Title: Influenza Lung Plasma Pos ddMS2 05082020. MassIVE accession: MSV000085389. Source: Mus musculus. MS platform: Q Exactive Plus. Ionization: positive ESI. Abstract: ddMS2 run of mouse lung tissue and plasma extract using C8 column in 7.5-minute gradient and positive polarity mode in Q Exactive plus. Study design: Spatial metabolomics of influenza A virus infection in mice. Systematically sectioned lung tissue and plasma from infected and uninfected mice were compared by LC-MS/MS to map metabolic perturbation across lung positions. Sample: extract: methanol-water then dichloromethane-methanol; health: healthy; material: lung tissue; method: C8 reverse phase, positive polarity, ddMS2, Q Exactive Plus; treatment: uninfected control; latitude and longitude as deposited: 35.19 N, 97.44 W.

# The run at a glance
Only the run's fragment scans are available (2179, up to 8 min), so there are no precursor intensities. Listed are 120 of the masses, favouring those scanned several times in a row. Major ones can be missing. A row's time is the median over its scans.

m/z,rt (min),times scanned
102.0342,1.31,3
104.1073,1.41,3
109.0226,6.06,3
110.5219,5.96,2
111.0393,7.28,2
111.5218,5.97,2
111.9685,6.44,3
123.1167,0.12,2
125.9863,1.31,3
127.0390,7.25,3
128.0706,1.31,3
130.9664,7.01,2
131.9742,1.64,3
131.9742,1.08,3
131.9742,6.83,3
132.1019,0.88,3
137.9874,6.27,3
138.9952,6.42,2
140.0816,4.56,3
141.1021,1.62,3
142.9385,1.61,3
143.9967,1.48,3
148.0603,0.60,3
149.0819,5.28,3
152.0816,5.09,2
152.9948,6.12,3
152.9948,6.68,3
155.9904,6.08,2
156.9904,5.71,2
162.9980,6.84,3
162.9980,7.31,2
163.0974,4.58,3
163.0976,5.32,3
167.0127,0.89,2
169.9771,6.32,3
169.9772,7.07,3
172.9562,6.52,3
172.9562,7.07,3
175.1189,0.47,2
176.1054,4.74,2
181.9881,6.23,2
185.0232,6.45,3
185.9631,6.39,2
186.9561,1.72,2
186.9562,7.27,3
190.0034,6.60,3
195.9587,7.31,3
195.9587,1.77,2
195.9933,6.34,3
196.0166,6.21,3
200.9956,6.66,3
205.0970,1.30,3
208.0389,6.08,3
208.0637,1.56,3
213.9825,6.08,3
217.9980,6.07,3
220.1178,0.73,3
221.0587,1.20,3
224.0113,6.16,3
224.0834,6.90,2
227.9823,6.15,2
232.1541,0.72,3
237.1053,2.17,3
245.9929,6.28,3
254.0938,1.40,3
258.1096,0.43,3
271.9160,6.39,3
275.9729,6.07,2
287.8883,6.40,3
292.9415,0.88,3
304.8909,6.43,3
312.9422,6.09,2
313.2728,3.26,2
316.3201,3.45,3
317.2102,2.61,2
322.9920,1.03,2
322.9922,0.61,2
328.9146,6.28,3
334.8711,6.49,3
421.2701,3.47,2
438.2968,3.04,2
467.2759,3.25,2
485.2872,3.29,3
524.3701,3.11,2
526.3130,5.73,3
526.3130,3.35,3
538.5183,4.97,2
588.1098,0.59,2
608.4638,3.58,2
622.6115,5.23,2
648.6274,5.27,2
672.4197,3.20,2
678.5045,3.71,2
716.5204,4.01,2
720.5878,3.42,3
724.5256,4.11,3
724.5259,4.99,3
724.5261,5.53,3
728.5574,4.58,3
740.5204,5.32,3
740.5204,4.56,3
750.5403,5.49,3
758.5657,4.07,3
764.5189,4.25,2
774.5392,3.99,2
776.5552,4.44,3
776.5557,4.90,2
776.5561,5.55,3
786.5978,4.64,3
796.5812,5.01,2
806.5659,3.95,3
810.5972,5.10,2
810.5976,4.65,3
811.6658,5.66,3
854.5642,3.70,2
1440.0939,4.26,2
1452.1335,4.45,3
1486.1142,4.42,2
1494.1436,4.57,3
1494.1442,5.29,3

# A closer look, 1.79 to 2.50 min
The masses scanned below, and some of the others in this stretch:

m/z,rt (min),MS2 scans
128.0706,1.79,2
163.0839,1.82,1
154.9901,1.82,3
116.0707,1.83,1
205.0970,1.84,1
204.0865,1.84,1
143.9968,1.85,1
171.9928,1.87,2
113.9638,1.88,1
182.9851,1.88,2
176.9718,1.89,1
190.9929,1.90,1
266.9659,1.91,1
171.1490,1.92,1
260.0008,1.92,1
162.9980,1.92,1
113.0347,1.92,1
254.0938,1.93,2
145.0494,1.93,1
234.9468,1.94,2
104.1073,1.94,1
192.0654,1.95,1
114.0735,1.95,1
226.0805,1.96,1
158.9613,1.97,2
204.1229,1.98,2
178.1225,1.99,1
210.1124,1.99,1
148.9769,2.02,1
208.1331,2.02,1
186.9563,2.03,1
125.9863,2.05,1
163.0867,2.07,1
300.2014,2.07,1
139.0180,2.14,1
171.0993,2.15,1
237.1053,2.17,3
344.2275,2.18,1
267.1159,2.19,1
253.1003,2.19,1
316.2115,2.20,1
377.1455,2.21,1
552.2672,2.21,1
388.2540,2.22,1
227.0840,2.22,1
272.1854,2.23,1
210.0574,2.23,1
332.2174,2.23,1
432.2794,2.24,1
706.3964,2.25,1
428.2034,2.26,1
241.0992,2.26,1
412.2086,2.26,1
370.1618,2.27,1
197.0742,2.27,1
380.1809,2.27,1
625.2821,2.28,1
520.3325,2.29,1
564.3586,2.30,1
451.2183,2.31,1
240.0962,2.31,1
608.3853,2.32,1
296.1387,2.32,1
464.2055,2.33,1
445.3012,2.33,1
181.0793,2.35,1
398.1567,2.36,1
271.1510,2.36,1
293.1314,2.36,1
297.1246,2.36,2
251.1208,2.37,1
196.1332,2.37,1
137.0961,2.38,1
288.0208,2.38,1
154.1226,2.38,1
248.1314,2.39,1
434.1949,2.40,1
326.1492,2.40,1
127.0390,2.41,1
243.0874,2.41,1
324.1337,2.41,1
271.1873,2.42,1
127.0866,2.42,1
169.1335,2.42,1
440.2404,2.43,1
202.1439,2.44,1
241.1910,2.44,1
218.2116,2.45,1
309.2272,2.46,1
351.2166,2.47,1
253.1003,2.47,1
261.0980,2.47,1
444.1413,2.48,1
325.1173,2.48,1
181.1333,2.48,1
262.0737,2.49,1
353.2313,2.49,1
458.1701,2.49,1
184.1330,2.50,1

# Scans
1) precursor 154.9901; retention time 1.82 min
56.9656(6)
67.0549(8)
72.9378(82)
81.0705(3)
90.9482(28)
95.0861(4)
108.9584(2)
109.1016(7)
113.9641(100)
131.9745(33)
Likely inorganic or metal-containing ion. Confidence 0.80.

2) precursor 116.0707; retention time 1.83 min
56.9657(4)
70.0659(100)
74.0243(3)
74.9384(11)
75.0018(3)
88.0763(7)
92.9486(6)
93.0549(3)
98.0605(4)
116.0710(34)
[M+H]+ of C5H9NO2, probably Proline, O=C(O)C1CCCN1. Confidence 0.77. Class: Carboxylic acids and derivatives.
Fragment ions:
116.0710: C5H10NO2+ precursor
98.0605: C5H8NO+ (loss of H2O)
88.0763: C4H10NO+ (loss of CO)
70.0659: C4H8N+ pyrrolinium (proline/pyrrolidine immonium)
Chance of each structure for C5H9NO2 [M+H]+:
Proline, O=C(O)C1CCCN1: 77%
2-(prop-1-enylamino)acetic acid, CC=CNCC(=O)O: 3%
something else: 20%

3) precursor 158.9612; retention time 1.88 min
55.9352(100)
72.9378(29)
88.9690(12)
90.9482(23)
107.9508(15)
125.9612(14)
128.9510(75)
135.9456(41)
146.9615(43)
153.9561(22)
Likely inorganic or metal-containing ion. Confidence 0.80.

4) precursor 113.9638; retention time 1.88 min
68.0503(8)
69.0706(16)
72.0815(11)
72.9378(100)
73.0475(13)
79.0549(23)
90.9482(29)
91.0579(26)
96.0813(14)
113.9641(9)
Likely iron adduct ion: FeC2H4NO+. Confidence 0.97.

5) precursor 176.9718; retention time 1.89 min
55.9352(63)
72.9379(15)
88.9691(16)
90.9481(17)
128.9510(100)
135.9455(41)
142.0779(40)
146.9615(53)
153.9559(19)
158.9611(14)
Likely inorganic or metal-containing ion. Confidence 0.80.

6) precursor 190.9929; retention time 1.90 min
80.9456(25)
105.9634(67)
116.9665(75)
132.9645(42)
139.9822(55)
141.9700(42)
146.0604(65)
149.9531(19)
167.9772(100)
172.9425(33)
Likely inorganic or metal-containing ion. Confidence 0.80.

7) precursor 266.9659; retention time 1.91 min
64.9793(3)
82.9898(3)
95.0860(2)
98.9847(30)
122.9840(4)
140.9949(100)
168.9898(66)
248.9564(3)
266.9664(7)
[M+H]+ of C3H8O10P2; best candidate, uncertain: 2,3-Bisphosphoglyceric acid, O=C(O)C(COP(=O)(O)O)OP(=O)(O)O. Confidence 0.66. Class: Organic phosphonic acids and derivatives.
Fragment ions:
266.9664: C3H9O10P2+ precursor
168.9898: C3H6O6P+ (loss of H3PO4)
140.9949: C2H6O5P+ (loss of CH3O5P)
122.9840: C2H4O4P+ (loss of CH5O6P)
98.9847: H4O4P+ (loss of C3H5O6P)
Chance of each structure for C3H8O10P2 [M+H]+:
2,3-Bisphosphoglyceric acid, O=C(O)C(COP(=O)(O)O)OP(=O)(O)O: 66%
1,3-Bisphosphoglyceric acid, O=C(OP(=O)(O)O)C(O)COP(=O)(O)O: 9%
(1,2-dihydroxy-3-oxo-3-phosphonooxypropyl)phosphonic acid, O=C(OP(=O)(O)O)C(O)C(O)P(=O)(O)O: 3%
something else: 22%

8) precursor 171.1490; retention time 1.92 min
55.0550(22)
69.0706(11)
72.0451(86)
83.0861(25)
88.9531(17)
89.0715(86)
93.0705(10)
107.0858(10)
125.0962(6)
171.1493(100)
C9H19N2O+; most likely C9H18N2O as [M+H]+. No structure assigned. Confidence 0.89.
Fragment ions:
171.1493: C9H19N2O+ precursor
125.0962: C8H13O+ (loss of CH6N2)
107.0858: C8H11+
93.0705: C7H9+
89.0715: C3H9N2O+ (loss of C6H10)
83.0861: C6H11+ (loss of C3H8N2O)
72.0451: C3H6NO+ (loss of C6H13N)
69.0706: C5H9+ (loss of C4H10N2O)
55.0550: C4H7+ (loss of C5H12N2O)
Chance of each structure for C9H18N2O [M+H]+:
3-Cyclohexyl-1,1-dimethylurea, CN(C)C(=O)NC1CCCCC1: 39%
something else: 61%

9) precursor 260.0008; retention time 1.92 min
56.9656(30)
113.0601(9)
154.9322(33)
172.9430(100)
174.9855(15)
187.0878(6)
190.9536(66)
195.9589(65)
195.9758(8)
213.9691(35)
Likely inorganic or metal-containing ion. Confidence 0.80.

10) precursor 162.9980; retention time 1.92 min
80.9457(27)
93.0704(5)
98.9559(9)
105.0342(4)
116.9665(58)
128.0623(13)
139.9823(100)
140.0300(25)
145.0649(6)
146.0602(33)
Likely inorganic or metal-containing ion. A better scan would help confirm this. Confidence 0.78.

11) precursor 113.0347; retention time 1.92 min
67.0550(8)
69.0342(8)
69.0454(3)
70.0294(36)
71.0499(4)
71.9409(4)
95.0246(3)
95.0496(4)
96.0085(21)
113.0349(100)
[M+H]+ of C4H4N2O2, probably Uracil, O=c1cc[nH]c(=O)[nH]1. Confidence 0.80. Class: Diazines.
Fragment ions:
113.0349: C4H5N2O2+ precursor
96.0085: C4H2NO2+ (loss of NH3)
95.0246: C4H3N2O+ (loss of H2O)
70.0294: C3H4NO+ (loss of HNCO)
69.0454: C3H5N2+ (loss of CO2)
Chance of each structure for C4H4N2O2 [M+H]+:
Uracil, O=c1cc[nH]c(=O)[nH]1: 80%
something else: 20%

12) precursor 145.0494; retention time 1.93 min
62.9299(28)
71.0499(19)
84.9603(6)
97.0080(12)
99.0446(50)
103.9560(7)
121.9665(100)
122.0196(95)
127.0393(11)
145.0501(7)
The ion is C6H9O4+. Some main peaks are unassigned, so the spectrum may be mixed.

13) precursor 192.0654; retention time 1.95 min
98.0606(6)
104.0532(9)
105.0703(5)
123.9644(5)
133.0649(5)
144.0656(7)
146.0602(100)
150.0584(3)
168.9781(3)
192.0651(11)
Tentatively 5-hydroxyindole-3-acetic acid, O=C(O)Cc1c[nH]c2ccc(O)cc12 or a related isomer (C10H9NO3, [M+H]+). Confidence 0.61.
Fragment ions:
192.0651: C10H10NO3+ precursor
146.0602: C9H8NO+ (loss of CH2O2)
133.0649: C9H9O+ (loss of CHNO2)
105.0703: C8H9+ (loss of C2HNO3)
Chance of each structure for C10H9NO3 [M+H]+:
5-hydroxyindole-3-acetic acid, O=C(O)Cc1c[nH]c2ccc(O)cc12: 39%
something else: 61%

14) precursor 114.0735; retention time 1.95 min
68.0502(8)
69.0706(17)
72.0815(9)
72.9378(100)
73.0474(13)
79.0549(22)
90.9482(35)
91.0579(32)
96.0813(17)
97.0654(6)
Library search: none. Formula: undetermined.

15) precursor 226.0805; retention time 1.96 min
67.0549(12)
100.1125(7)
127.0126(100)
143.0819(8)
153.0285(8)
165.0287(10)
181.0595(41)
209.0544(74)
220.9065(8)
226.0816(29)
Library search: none. Formula: undetermined. Mass differences fit NH3 to 209.0544, CH3NO to 181.0595. Low-mass fragments fit 143.0819 C6H11N2O2+.

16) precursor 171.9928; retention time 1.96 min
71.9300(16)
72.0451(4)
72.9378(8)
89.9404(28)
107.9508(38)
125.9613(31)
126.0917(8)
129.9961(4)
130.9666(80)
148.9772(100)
Likely inorganic or metal-containing ion. Confidence 0.80.

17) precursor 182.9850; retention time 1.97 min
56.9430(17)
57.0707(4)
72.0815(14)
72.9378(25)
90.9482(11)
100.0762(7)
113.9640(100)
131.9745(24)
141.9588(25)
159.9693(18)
Likely inorganic or metal-containing ion. Confidence 0.80.

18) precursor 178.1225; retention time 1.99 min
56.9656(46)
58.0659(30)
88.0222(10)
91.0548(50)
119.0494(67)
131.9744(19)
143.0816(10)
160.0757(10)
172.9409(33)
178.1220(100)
Tentative composition C11H16NO+. A better scan would help confirm this.

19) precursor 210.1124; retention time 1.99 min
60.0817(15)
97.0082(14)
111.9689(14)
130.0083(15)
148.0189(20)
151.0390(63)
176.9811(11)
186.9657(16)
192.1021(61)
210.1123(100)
Tentative composition C11H16NO3+. This ion alone may not settle the call. Confidence 0.55.
Fragment ions:
210.1123: C11H16NO3+ precursor
192.1021: C11H14NO2+ (loss of H2O)
151.0390: C8H7O3+ (loss of C3H9N)
60.0817: C3H10N+ (loss of C8H6O3)

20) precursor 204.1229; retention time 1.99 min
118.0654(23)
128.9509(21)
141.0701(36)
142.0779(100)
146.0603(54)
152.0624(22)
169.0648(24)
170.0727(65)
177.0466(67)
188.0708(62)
Tentative composition C9H18NO4+. Some main peaks are unassigned, so the spectrum may be mixed.

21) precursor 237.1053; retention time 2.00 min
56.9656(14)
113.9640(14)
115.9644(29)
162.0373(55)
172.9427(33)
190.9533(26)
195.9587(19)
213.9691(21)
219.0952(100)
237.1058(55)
C12H17N2OS+; most likely C12H16N2OS as [M+H]+. No structure assigned. A better scan would help confirm this. Confidence 0.74.
Fragment ions:
237.1058: C12H17N2OS+ precursor
219.0952: C12H15N2S+ (loss of H2O)
162.0373: C9H8NS+ (loss of C3H9NO)
Chance of each structure for C12H16N2OS [M+H]+:
4-(5,6-dihydro-4H-1,3-thiazin-2-ylamino)-3,5-dimethylphenol, Cc1cc(O)cc(C)c1NC1=NCCCS1: 29%
3-(5,6-dihydro-4H-1,3-thiazin-2-ylamino)-2,4-dimethylphenol, Cc1ccc(O)c(C)c1NC1=NCCCS1: 19%
something else: 52%

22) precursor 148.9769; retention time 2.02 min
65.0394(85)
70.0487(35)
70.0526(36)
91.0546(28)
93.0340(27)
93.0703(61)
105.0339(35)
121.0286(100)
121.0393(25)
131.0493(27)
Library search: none. Formula: undetermined.

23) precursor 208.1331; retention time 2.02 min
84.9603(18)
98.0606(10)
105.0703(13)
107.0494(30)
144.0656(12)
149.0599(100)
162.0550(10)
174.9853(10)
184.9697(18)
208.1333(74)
The ion is C12H18NO2+. A better scan would help confirm this. Confidence 0.95.
Fragment ions:
208.1333: C12H18NO2+ precursor
149.0599: C9H9O2+ (loss of C3H9N)
107.0494: C7H7O+ (loss of C5H11NO)
105.0703: C8H9+ (loss of C4H9NO2)
98.0606: C5H8NO+ (loss of C7H10O)

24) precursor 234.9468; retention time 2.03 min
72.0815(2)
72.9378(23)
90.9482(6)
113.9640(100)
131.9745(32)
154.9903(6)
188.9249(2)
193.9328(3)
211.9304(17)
Likely inorganic or metal-containing ion. Confidence 0.80.

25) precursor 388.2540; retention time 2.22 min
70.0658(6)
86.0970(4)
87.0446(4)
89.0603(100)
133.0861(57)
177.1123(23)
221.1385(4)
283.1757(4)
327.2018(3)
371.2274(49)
[M+NH4]+ of C16H34O9: Octaethylene glycol, OCCOCCOCCOCCOCCOCCOCCOCCO. Confidence 0.91. Class: Organooxygen compounds.
Fragment ions:
371.2274: C16H35O9+ (loss of NH3)
283.1757: C12H27O7+ from *OCCOCCOCCOCCOCCOCCO
177.1123: C8H17O4+ from *CCOCCOCCOCCO
133.0861: C6H13O3+ from *CCOCCOCCO
89.0603: C4H9O2+ from *CCOCCO
87.0446: C4H7O2+
Chance of each structure for C16H34O9 [M+NH4]+:
Octaethylene glycol, OCCOCCOCCOCCOCCOCCOCCOCCO: 91%
something else: 9%

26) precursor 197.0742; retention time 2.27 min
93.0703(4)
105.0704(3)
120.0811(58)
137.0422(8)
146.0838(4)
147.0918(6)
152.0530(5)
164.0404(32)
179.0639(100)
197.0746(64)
C9H13N2OS+ fits the precursor's mass; [M+H]+ of C9H12N2OS. Structure not assigned.
Fragment ions:
197.0746: C9H13N2OS+ precursor
179.0639: C9H11N2S+ (loss of H2O)
164.0404: C8H8N2S+•
152.0530: C8H10NS+ (loss of CH3NO)
147.0918: C9H11N2+ (loss of H2OS)
137.0422: C8H9S+ (loss of CH4N2O)
120.0811: C8H10N+ (loss of CH3NOS)

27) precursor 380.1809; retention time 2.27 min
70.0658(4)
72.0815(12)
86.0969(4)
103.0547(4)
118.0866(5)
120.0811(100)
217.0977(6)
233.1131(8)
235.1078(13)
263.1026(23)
Likely Phe-Asp-Val, CC(C)C(NC(=O)C(CC(=O)O)NC(=O)C(N)Cc1ccccc1)C(=O)O or a close isomer (C18H25N3O6, [M+H]+). Confidence 0.70.
Fragment ions:
263.1026: C13H15N2O4+ (loss of C5H11NO2)
235.1078: C12H15N2O3+ (loss of C6H11NO3)
233.1131: C9H17N2O5+ (loss of C9H9NO)
217.0977: C12H13N2O2+ (loss of C6H13NO4)
120.0811: C8H10N+
118.0866: C5H12NO2+
103.0547: C8H7+
86.0969: C5H12N+
72.0815: C4H10N+
70.0658: C4H8N+

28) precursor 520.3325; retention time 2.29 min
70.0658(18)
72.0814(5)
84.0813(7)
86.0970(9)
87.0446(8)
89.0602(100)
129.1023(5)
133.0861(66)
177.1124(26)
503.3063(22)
The ion is C22H50NO12+. Confidence 0.98.
Fragment ions:
503.3063: C22H47O12+ (loss of NH3)
177.1124: C8H17O4+
133.0861: C6H13O3+
89.0602: C4H9O2+
87.0446: C4H7O2+

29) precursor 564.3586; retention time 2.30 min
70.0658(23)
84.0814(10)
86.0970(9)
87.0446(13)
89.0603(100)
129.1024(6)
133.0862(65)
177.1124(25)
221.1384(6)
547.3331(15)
The ion is C24H54NO13+. Confidence 1.00. Class: Organooxygen compounds.
Fragment ions:
547.3331: C24H51O13+ (loss of NH3)
221.1384: C10H21O5+
177.1124: C8H17O4+
133.0862: C6H13O3+
89.0603: C4H9O2+
87.0446: C4H7O2+

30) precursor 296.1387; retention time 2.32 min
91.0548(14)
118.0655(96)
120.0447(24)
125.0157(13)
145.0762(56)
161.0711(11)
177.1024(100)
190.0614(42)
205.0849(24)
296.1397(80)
Tentative composition C17H18N3O2+. This ion alone may not settle the call. Confidence 0.66.
Fragment ions:
296.1397: C17H18N3O2+ precursor
205.0849: C10H11N3O2+•
190.0614: C9H8N3O2+ (loss of C8H10)
177.1024: C10H13N2O+ (loss of C7H5NO)
161.0711: C9H9N2O+ (loss of C8H9NO)
145.0762: C9H9N2+ (loss of C8H9NO2)
120.0447: C7H6NO+ (loss of C10H12N2O)
118.0655: C8H8N+ (loss of C9H10N2O2)
91.0548: C7H7+

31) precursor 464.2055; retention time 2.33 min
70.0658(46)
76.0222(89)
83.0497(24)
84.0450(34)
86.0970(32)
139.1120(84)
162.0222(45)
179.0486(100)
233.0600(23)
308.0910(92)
Tentative: 4-hydroxynonenal glutathione (C19H33N3O8S, [M+H]+), CCCCCC(O)C(CC=O)SCC(NC(=O)CCC(N)C(=O)O)C(=O)NCC(=O)O, or a close isomer.
Fragment ions:
308.0910: C10H18N3O6S+ (loss of C9H16O2)
162.0222: C5H8NO3S+
139.1120: C9H15O+
86.0970: C5H12N+
84.0450: C4H6NO+
83.0497: C5H7O+
76.0222: C2H6NS+

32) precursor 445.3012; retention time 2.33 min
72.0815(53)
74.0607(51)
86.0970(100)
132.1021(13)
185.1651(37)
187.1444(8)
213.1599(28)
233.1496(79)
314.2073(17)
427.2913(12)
C21H41N4O6+; most likely C21H40N4O6 as [M+H]+. No structure assigned. Confidence 0.99.
Fragment ions:
427.2913: C21H39N4O5+ (loss of H2O)
314.2073: C15H28N3O4+ (loss of C6H13NO2)
233.1496: C10H21N2O4+
213.1599: C11H21N2O2+
187.1444: C9H19N2O2+
185.1651: C10H21N2O+
132.1021: C6H14NO2+
86.0970: C5H12N+
74.0607: C3H8NO+
72.0815: C4H10N+

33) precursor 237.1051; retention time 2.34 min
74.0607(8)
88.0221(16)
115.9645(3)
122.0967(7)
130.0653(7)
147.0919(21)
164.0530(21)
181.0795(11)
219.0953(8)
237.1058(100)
The ion is C12H17N2OS+. This ion alone may not settle the call. Confidence 0.96.
Fragment ions:
237.1058: C12H17N2OS+ precursor
219.0953: C12H15N2S+ (loss of H2O)
181.0795: C9H13N2S+ (loss of C3H4O)
164.0530: C9H10NS+ (loss of C3H7NO)
147.0919: C9H11N2+ (loss of C3H6OS)
130.0653: C9H8N+ (loss of C3H9NOS)
122.0967: C8H12N+ (loss of C4H5NOS)
88.0221: C3H6NS+ (loss of C9H11NO)
74.0607: C3H8NO+ (loss of C9H9NS)

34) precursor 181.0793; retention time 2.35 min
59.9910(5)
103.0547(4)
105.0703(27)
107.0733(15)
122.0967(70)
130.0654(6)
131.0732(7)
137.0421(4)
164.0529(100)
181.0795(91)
The ion is C9H13N2S+. Confidence 0.95. Class: Benzene and substituted derivatives.
Fragment ions:
181.0795: C9H13N2S+ precursor
164.0529: C9H10NS+ (loss of NH3)
137.0421: C8H9S+ (loss of CH4N2)
130.0654: C9H8N+
122.0967: C8H12N+ (loss of CHNS)
107.0733: C7H9N+•
105.0703: C8H9+ (loss of CH4N2S)
59.9910: CH2NS+ (loss of C8H11N)

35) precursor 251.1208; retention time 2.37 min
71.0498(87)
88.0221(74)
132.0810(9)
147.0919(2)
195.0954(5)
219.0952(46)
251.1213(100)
C13H19N2OS+ fits the precursor's mass; [M+H]+ of C13H18N2OS. Structure not assigned.
Fragment ions:
251.1213: C13H19N2OS+ precursor
219.0952: C12H15N2S+ (loss of CH4O)
195.0954: C10H15N2S+ (loss of C3H4O)
132.0810: C9H10N+ (loss of C4H9NOS)
88.0221: C3H6NS+ (loss of C10H13NO)
71.0498: C4H7O+ (loss of C9H12N2S)

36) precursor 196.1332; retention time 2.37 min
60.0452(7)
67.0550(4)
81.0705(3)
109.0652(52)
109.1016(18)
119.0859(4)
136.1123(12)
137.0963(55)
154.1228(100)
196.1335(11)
The ion is C11H18NO2+. Confidence 1.00.
Fragment ions:
196.1335: C11H18NO2+ precursor
154.1228: C9H16NO+ (loss of C2H2O)
137.0963: C9H13O+ (loss of C2H5NO)
136.1123: C9H14N+ (loss of C2H4O2)
109.1016: C8H13+ (loss of C3H5NO2)
109.0652: C7H9O+ (loss of C4H9NO)
60.0452: C2H6NO+ (loss of C9H12O)

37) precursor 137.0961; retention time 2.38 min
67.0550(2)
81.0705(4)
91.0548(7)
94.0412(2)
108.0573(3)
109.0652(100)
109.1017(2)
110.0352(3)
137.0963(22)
The ion is C9H13O+. Confidence 1.00.
Fragment ions:
137.0963: C9H13O+ precursor
109.0652: C7H9O+ (loss of C2H4)
91.0548: C7H7+ (loss of C2H6O)
81.0705: C6H9+ (loss of C3H4O)

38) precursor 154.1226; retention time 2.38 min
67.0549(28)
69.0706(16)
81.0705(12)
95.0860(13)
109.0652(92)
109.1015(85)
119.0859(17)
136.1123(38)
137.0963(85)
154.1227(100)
The ion is C9H16NO+. Confidence 0.99.
Fragment ions:
154.1227: C9H16NO+ precursor
137.0963: C9H13O+ (loss of NH3)
136.1123: C9H14N+ (loss of H2O)
119.0859: C9H11+ (loss of H2O + NH3)
109.1015: C8H13+ (loss of CH3NO)
109.0652: C7H9O+ (loss of C2H7N)
95.0860: C7H11+ (loss of C2H5NO)
81.0705: C6H9+ (loss of C3H7NO)
69.0706: C5H9+ (loss of C4H7NO)
67.0549: C5H7+ (loss of C4H9NO)

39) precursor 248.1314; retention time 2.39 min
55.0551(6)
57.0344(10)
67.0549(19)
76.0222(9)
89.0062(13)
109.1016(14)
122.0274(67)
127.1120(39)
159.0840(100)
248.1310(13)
C11H22NO3S+; most likely C11H21NO3S as [M+H]+. No structure assigned. Confidence 0.99. Class: Carboxylic acids and derivatives.
Fragment ions:
248.1310: C11H22NO3S+ precursor
159.0840: C8H15OS+ (loss of C3H7NO2)
127.1120: C8H15O+ (loss of C3H7NO2S)
122.0274: C3H8NO2S+ (loss of C8H14O)
109.1016: C8H13+ (loss of C3H9NO3S)
89.0062: C3H5OS+ (loss of C8H17NO2)
76.0222: C2H6NS+ (loss of C9H16O3)
67.0549: C5H7+ (loss of C6H15NO3S)
57.0344: C3H5O+ (loss of C8H17NO2S)
55.0551: C4H7+ (loss of C7H15NO3S)
Chance of each structure for C11H21NO3S [M+H]+:
CCCCCC(=O)CCSCC(N)C(=O)O (in silico): 16%
something else: 84%

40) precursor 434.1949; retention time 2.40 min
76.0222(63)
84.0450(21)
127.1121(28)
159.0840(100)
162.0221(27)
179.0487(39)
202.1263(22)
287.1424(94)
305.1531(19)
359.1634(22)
C18H32N3O7S+; most likely C18H31N3O7S as [M+H]+. No structure assigned. Confidence 0.97.
Fragment ions:
359.1634: C16H27N2O5S+ (loss of C2H5NO2)
305.1531: C13H25N2O4S+ (loss of C5H7NO3)
287.1424: C13H23N2O3S+ (loss of C5H9NO4)
202.1263: C10H20NOS+
179.0487: C5H11N2O3S+
162.0221: C5H8NO3S+
159.0840: C8H15OS+
127.1121: C8H15O+
84.0450: C4H6NO+
76.0222: C2H6NS+
Chance of each structure for C18H31N3O7S [M+H]+:
CCCCCC(=O)CCSCC(NC(=O)CCC(N)C(=O)O)C(=O)NCC(=O)O (in silico): 21%
something else: 79%

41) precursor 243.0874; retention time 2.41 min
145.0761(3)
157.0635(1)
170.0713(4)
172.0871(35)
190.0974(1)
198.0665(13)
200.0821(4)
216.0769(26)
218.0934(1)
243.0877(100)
[M+H]+, C12H10N4O2, Cc1cc2nc3[nH]c(=O)[nH]c(=O)c3nc2cc1C, lumichrome [level 2] A positional isomer or stereoisomer could give the same spectrum. (Organoheterocyclic compounds > Pteridines and derivatives).
Fragment ions:
243.0877: C12H11N4O2+ precursor
216.0769: C11H10N3O2+ (loss of HCN)
200.0821: C11H10N3O+ (loss of HNCO)
198.0665: C11H8N3O+ (loss of CH3NO)
172.0871: C10H10N3+ (loss of C2HNO2)
170.0713: C10H8N3+ (loss of C2H3NO2)
145.0761: C9H9N2+ (loss of C3H2N2O2)

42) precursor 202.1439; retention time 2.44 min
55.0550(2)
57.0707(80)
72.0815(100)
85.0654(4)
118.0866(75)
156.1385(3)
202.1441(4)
C10H20NO3+; most likely C10H19NO3 as [M+H]+. No structure assigned. Confidence 0.99. Class: Carboxylic acids and derivatives.
Fragment ions:
202.1441: C10H20NO3+ precursor
118.0866: C5H12NO2+ (loss of C5H8O)
85.0654: C5H9O+ (loss of C5H11NO2)
72.0815: C4H10N+ (loss of C6H10O3)
57.0707: C4H9+ (loss of C6H11NO3)
Chance of each structure for C10H19NO3 [M+H]+:
3-methyl-2-(2-methylbutanoylamino)butanoic acid, CCC(C)C(=O)NC(C(=O)O)C(C)C (in silico): 7%
CC(C)CC(=O)NC(C(=O)O)C(C)C: 4%
something else: 89%

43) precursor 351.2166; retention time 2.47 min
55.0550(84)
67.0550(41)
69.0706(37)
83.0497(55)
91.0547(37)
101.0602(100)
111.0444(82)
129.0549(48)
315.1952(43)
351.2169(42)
[M+H]+ of C20H30O5; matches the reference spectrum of C1(C=CC(O)CC=CCC)C(O)CC2OC(=CCCCC(=O)O)CC21. Belongs to Organic acids and derivatives / Hydroxy acids and derivatives.
Fragment ions:
351.2169: C20H31O5+ precursor
315.1952: C20H27O3+ (loss of 2 H2O)
129.0549: C6H9O3+
111.0444: C6H7O2+
101.0602: C5H9O2+
91.0547: C7H7+
83.0497: C5H7O+
69.0706: C5H9+ from *CC=CCC
67.0550: C5H7+
55.0550: C4H7+ from *C=CCC

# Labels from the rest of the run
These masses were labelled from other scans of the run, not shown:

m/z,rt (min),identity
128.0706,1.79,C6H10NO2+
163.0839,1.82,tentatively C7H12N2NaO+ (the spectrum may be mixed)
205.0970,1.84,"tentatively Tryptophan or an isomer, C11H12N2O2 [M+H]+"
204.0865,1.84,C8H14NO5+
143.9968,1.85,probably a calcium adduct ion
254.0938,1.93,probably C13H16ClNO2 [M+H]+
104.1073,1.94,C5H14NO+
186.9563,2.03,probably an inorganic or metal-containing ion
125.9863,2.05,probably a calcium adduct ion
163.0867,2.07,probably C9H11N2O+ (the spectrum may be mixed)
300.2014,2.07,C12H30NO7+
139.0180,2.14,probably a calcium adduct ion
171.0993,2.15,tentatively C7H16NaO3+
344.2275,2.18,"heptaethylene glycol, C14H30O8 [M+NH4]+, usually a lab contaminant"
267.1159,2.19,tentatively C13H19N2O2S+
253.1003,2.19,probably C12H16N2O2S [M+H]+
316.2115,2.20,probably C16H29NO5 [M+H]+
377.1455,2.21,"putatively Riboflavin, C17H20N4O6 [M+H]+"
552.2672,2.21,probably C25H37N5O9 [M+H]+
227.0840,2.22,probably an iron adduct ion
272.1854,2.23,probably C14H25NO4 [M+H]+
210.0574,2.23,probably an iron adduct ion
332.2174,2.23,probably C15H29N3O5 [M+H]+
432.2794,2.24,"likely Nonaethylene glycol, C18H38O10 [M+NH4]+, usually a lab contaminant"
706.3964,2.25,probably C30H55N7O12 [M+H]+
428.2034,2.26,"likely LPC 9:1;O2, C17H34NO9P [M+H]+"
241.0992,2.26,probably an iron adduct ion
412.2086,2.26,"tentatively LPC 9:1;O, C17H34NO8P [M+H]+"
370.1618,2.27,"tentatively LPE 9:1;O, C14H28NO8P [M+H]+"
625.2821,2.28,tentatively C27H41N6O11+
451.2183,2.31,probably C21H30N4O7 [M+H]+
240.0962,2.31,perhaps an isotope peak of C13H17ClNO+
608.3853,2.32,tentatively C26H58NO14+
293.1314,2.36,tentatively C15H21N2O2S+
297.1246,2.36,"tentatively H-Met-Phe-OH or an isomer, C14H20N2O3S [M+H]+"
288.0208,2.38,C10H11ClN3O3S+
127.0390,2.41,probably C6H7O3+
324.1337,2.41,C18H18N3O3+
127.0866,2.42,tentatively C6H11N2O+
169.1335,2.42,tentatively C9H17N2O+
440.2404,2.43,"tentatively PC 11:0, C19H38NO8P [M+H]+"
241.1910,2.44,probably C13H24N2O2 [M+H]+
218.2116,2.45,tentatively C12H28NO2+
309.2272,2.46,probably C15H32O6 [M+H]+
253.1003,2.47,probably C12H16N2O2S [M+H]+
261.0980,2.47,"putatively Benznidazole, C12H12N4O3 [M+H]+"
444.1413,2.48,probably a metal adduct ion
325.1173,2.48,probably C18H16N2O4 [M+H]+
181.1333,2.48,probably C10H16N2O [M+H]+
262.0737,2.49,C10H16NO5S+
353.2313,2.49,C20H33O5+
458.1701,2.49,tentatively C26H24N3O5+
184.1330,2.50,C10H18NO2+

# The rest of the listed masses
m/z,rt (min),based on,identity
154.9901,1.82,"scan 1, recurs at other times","probably an inorganic or metal-containing ion (perhaps background, or a peak's tail)"
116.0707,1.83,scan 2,"likely Proline, C5H9NO2 [M+H]+"
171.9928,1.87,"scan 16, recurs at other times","probably an inorganic or metal-containing ion (perhaps background, or a peak's tail)"
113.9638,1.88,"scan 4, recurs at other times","probably an iron adduct ion (perhaps background, or a peak's tail)"
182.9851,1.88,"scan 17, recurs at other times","probably an inorganic or metal-containing ion (perhaps background, or a peak's tail)"
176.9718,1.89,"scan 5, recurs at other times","probably an inorganic or metal-containing ion (perhaps background, or a peak's tail)"
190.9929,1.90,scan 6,probably an inorganic or metal-containing ion
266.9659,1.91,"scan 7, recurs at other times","tentatively 2,3-Bisphosphoglyceric acid, C3H8O10P2 [M+H]+ (perhaps background, or a peak's tail)"
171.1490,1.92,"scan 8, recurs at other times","probably C9H18N2O [M+H]+ (perhaps background, or a peak's tail)"
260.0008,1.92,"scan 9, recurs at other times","probably an inorganic or metal-containing ion (perhaps background, or a peak's tail)"
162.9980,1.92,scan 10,probably an inorganic or metal-containing ion
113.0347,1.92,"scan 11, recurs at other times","likely Uracil, C4H4N2O2 [M+H]+ (perhaps background, or a peak's tail)"
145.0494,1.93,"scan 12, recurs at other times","probably C6H9O4+ (the spectrum may be mixed) (perhaps background, or a peak's tail)"
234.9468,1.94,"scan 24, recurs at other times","probably an inorganic or metal-containing ion (perhaps background, or a peak's tail)"
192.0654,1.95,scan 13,"tentatively 5-hydroxyindole-3-acetic acid or an isomer, C10H9NO3 [M+H]+"
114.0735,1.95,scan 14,no label
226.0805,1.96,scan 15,no label
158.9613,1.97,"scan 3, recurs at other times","probably an inorganic or metal-containing ion (perhaps background, or a peak's tail)"
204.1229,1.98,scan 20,tentatively C9H18NO4+ (the spectrum may be mixed)
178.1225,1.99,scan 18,tentatively C11H16NO+
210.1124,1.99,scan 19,tentatively C11H16NO3+
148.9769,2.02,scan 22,no label
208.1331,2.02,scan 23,probably C12H18NO2+
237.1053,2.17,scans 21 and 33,probably C12H16N2OS [M+H]+
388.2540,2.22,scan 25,"Octaethylene glycol, C16H34O9 [M+NH4]+, usually a lab contaminant"
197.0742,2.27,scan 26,probably C9H12N2OS [M+H]+
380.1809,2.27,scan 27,"likely Phe-Asp-Val or an isomer, C18H25N3O6 [M+H]+"
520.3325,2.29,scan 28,C22H50NO12+
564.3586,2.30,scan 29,C24H54NO13+
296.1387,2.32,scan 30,tentatively C17H18N3O2+
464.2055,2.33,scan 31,"tentatively 4-hydroxynonenal glutathione or an isomer, C19H33N3O8S [M+H]+"
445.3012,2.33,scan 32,probably C21H40N4O6 [M+H]+
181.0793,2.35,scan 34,C9H13N2S+
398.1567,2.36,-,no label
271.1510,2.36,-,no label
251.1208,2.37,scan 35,probably C13H18N2OS [M+H]+
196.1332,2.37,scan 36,C11H18NO2+
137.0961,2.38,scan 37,C9H13O+
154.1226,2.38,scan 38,C9H16NO+
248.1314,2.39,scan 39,probably C11H21NO3S [M+H]+
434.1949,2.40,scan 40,probably C18H31N3O7S [M+H]+
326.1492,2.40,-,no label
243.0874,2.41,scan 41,"putatively lumichrome, C12H10N4O2 [M+H]+"
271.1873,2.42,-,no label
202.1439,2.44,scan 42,probably C10H19NO3 [M+H]+
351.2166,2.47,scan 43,"putatively CCC=CCC(O)C=CC1C(O)CC2OC(=CCCCC(=O)O)CC21, C20H30O5 [M+H]+"